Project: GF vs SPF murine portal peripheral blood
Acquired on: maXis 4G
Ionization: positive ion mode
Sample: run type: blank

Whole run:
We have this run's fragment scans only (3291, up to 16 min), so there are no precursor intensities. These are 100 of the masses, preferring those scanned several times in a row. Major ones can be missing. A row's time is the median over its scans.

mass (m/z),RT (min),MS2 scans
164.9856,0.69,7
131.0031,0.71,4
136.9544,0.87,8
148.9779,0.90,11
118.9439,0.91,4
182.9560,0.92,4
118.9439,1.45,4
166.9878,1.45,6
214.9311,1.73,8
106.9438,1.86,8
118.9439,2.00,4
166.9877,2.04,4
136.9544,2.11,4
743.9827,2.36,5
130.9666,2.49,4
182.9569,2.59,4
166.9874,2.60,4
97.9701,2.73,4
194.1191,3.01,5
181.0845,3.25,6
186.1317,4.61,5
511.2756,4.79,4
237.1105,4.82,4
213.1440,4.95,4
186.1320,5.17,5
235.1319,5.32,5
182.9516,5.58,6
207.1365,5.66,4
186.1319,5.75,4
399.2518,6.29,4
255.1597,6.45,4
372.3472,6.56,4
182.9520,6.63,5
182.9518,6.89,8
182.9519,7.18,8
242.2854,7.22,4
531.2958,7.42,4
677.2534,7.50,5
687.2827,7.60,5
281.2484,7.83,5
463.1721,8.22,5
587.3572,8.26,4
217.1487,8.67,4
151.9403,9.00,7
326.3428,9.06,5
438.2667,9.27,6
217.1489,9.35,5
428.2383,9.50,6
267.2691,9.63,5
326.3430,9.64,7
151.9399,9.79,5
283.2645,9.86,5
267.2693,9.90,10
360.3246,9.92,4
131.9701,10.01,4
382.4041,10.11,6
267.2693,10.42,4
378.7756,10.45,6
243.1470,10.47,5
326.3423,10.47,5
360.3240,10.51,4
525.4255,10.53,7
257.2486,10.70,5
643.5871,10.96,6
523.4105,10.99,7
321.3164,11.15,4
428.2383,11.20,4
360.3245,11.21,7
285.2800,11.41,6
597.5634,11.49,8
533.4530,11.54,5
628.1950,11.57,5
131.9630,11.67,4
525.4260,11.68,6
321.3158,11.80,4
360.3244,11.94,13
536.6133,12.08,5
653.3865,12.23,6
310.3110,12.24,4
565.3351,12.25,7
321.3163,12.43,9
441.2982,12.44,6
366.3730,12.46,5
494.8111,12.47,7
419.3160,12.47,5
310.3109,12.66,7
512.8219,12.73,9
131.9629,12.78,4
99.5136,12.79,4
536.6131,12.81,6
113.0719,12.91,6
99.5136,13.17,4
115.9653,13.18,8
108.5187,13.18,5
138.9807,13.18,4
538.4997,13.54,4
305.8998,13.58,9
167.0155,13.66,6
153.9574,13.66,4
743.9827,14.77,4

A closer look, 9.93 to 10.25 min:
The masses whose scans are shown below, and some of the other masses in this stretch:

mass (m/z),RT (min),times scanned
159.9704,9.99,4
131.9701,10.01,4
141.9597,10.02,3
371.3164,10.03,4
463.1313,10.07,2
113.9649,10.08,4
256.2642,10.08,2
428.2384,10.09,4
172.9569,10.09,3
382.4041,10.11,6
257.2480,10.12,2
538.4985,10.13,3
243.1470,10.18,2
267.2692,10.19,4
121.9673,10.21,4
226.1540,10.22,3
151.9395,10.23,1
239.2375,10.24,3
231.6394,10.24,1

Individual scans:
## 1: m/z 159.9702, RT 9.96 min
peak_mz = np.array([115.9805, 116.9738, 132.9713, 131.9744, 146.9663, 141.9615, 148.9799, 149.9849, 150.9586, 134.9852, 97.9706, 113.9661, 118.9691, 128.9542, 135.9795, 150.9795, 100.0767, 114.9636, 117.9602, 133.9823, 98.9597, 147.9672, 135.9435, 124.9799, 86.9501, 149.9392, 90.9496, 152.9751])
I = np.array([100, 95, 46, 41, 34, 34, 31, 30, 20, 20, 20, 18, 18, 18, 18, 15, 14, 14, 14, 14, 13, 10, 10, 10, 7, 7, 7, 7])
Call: Ion formula probably C4H2NO4S+. Much of the strong signal is not assigned to this ion.

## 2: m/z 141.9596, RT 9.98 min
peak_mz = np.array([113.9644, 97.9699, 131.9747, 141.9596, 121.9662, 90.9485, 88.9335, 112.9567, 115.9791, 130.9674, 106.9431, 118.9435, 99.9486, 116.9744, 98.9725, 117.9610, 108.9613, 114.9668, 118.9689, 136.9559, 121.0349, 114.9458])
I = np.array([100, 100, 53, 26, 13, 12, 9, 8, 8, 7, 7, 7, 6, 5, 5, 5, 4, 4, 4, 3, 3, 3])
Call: Likely inorganic or metal-containing ion.

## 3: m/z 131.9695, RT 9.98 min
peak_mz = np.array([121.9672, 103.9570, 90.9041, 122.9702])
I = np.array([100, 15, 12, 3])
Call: Likely inorganic or metal-containing ion.

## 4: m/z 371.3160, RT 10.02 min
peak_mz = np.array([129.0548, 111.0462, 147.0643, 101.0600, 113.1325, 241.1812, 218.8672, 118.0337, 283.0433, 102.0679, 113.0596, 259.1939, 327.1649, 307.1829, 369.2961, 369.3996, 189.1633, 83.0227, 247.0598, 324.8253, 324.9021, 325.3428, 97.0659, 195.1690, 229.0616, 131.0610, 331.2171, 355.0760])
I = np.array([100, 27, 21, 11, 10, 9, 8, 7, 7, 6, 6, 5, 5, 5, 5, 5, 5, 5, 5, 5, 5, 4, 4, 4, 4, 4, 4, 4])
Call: Composition C22H43O4+; not identified further.
Annotated peaks: 97.0659: C6H9O+; 101.0600: C5H9O2+; 113.1325: C8H17+; 129.0548: C6H9O3+; 241.1812: C14H25O3+; 259.1939: C14H27O4+

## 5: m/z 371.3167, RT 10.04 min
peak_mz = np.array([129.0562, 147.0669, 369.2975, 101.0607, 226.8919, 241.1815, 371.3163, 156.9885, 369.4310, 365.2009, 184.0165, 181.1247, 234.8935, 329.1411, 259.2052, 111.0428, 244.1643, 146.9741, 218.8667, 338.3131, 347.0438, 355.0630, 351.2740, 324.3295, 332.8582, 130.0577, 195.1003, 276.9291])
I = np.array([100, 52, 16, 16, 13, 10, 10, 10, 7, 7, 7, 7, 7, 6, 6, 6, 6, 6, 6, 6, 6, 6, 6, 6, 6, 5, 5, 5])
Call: Composition C22H43O4+; not identified further.
Annotated peaks: 101.0607: C5H9O2+; 129.0562: C6H9O3+; 147.0669: C6H11O4+; 181.1247: C11H17O2+; 241.1815: C14H25O3+; 371.3163: precursor

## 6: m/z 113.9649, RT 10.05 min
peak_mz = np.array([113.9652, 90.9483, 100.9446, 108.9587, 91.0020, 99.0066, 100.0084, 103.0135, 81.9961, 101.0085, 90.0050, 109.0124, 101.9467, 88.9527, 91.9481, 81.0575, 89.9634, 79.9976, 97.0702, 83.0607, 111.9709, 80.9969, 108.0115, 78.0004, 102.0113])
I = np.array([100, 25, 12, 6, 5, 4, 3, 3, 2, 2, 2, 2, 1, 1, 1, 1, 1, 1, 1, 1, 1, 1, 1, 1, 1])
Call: Likely inorganic or metal-containing ion.

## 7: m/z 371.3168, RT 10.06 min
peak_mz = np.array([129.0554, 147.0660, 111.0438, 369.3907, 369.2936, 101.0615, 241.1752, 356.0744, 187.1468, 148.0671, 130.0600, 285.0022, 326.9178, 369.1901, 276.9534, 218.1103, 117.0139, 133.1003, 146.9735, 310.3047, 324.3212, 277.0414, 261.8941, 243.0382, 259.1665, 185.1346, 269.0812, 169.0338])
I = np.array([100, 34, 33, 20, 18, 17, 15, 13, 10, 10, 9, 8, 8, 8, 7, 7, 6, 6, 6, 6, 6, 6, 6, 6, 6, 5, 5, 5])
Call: Composition C22H43O4+; not identified further.
Annotated peaks: 101.0615: C5H9O2+; 129.0554: C6H9O3+; 147.0660: C6H11O4+; 185.1346: C14H17+

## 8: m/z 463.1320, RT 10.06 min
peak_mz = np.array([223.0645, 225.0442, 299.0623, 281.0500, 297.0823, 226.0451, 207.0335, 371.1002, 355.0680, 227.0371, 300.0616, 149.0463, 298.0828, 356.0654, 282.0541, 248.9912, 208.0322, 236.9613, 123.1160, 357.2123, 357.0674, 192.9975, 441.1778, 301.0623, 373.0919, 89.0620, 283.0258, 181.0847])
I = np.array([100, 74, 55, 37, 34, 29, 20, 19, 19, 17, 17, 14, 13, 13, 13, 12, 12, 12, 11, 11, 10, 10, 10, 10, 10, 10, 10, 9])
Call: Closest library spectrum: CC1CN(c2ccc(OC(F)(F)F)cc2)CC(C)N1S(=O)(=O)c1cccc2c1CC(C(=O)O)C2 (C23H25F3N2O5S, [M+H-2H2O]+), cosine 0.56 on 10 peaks; too weak to name it.

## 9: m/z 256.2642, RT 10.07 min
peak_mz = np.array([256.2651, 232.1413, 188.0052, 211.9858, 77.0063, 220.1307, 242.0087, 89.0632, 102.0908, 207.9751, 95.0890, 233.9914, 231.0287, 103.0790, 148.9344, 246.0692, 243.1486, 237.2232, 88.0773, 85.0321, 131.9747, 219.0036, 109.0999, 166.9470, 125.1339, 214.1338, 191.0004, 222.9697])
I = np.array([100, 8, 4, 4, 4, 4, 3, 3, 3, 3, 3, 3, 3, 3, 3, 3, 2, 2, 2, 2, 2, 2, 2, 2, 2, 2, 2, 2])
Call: Ion formula probably C16H34NO+. This scan alone may not settle the call.

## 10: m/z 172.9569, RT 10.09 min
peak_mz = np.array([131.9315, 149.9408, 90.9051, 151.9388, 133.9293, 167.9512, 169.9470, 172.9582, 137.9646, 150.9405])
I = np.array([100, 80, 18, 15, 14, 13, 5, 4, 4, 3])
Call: Likely inorganic or metal-containing ion.

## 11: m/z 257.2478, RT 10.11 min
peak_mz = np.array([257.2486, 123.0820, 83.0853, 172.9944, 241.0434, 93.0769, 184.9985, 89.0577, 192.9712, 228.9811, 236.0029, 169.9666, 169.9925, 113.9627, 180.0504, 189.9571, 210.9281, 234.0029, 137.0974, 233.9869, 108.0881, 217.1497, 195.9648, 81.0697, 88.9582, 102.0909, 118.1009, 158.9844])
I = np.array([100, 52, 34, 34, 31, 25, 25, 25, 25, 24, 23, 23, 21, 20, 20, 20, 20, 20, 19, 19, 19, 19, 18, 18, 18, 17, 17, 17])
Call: Ion formula probably C16H33O2+.

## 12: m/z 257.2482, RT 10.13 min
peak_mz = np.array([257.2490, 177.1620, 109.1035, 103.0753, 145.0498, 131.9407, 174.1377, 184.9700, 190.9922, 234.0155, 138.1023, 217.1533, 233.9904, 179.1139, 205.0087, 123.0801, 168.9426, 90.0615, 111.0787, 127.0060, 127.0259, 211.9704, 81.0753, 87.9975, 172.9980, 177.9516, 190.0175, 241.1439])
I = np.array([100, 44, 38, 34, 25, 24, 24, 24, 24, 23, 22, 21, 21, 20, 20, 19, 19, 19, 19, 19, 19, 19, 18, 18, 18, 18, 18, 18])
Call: Ion formula probably C16H33O2+. This scan alone may not settle the call. Much of the strong signal is not assigned to this ion.

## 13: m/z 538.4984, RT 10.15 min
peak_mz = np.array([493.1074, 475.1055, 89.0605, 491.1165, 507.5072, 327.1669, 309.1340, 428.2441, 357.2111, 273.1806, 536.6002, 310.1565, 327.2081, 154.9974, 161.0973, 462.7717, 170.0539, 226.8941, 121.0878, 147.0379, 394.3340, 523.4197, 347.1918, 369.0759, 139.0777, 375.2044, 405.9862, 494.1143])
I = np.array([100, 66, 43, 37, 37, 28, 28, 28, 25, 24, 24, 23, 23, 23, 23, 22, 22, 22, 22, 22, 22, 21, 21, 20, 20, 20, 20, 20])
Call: No annotation.

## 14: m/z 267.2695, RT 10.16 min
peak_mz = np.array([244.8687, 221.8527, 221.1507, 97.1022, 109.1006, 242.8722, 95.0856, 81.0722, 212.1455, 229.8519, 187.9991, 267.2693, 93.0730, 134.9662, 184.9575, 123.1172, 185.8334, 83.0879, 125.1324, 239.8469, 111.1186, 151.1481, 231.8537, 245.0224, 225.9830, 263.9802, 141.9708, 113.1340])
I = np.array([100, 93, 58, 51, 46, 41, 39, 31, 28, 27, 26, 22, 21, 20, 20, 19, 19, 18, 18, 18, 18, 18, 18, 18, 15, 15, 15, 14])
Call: Composition C18H35O+; not identified further. This scan alone may not settle the call. Much of the strong signal is not assigned to this ion.

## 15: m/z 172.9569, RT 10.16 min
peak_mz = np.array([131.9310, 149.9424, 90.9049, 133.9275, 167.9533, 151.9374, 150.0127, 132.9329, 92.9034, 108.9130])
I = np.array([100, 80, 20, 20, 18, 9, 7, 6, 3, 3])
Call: Likely inorganic or metal-containing ion.

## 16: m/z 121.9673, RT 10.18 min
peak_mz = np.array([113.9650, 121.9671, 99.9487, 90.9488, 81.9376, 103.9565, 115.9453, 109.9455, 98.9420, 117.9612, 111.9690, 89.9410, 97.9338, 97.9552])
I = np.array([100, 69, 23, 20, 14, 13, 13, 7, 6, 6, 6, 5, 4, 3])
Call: Likely inorganic or metal-containing ion.

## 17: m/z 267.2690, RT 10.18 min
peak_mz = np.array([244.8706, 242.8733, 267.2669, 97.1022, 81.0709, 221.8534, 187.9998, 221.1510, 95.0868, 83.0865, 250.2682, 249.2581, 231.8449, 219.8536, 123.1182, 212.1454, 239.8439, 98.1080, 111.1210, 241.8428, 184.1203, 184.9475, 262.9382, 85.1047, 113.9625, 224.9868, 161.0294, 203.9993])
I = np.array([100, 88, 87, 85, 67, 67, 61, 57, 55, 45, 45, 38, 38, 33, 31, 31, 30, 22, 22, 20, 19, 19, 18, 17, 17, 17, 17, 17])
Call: No annotation.

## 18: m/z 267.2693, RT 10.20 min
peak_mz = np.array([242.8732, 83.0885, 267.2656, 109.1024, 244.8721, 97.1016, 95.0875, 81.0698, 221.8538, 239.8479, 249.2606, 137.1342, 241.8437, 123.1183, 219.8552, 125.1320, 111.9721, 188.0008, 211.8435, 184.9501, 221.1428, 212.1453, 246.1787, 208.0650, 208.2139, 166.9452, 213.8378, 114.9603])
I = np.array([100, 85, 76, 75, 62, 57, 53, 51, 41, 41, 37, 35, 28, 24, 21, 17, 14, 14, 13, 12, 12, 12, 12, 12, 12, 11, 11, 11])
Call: Mass differences fit H2O to 249.2606.

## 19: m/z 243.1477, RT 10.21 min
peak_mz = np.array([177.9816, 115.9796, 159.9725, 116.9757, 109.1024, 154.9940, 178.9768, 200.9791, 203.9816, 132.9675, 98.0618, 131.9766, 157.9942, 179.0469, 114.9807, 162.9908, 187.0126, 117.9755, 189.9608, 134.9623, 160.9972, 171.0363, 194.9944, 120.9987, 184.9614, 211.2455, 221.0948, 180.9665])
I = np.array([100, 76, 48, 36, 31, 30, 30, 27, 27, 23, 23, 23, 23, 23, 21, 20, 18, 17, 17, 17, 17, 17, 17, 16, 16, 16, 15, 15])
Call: Not annotated.

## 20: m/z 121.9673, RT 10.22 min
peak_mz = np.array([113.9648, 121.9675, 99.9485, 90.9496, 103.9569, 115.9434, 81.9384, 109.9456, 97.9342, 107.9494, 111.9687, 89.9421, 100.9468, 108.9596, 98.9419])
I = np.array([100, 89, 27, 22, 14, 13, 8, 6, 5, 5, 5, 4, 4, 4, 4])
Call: Likely inorganic or metal-containing ion.

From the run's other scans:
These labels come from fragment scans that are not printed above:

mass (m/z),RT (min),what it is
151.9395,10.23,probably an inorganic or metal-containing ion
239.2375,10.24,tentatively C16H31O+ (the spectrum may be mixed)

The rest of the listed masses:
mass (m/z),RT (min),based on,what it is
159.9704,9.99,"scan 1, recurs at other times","tentatively C4H2NO4S+ (the spectrum may be mixed) (perhaps background, or a peak's tail)"
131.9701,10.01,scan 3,probably an inorganic or metal-containing ion
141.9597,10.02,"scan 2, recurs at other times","probably an inorganic or metal-containing ion (perhaps background, or a peak's tail)"
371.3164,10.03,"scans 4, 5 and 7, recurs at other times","C22H43O4+ (perhaps background, or a peak's tail)"
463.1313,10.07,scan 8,unknown
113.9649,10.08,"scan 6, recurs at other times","probably an inorganic or metal-containing ion (perhaps background, or a peak's tail)"
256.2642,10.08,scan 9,tentatively C16H34NO+
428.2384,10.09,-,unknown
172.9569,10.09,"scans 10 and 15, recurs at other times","probably an inorganic or metal-containing ion (perhaps background, or a peak's tail)"
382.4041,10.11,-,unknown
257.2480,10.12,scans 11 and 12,tentatively C16H33O2+
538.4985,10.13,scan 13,unknown
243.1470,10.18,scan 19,unknown
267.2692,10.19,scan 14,probably C18H35O+ (the spectrum may be mixed)
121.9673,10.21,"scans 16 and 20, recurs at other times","probably an inorganic or metal-containing ion (perhaps background, or a peak's tail)"
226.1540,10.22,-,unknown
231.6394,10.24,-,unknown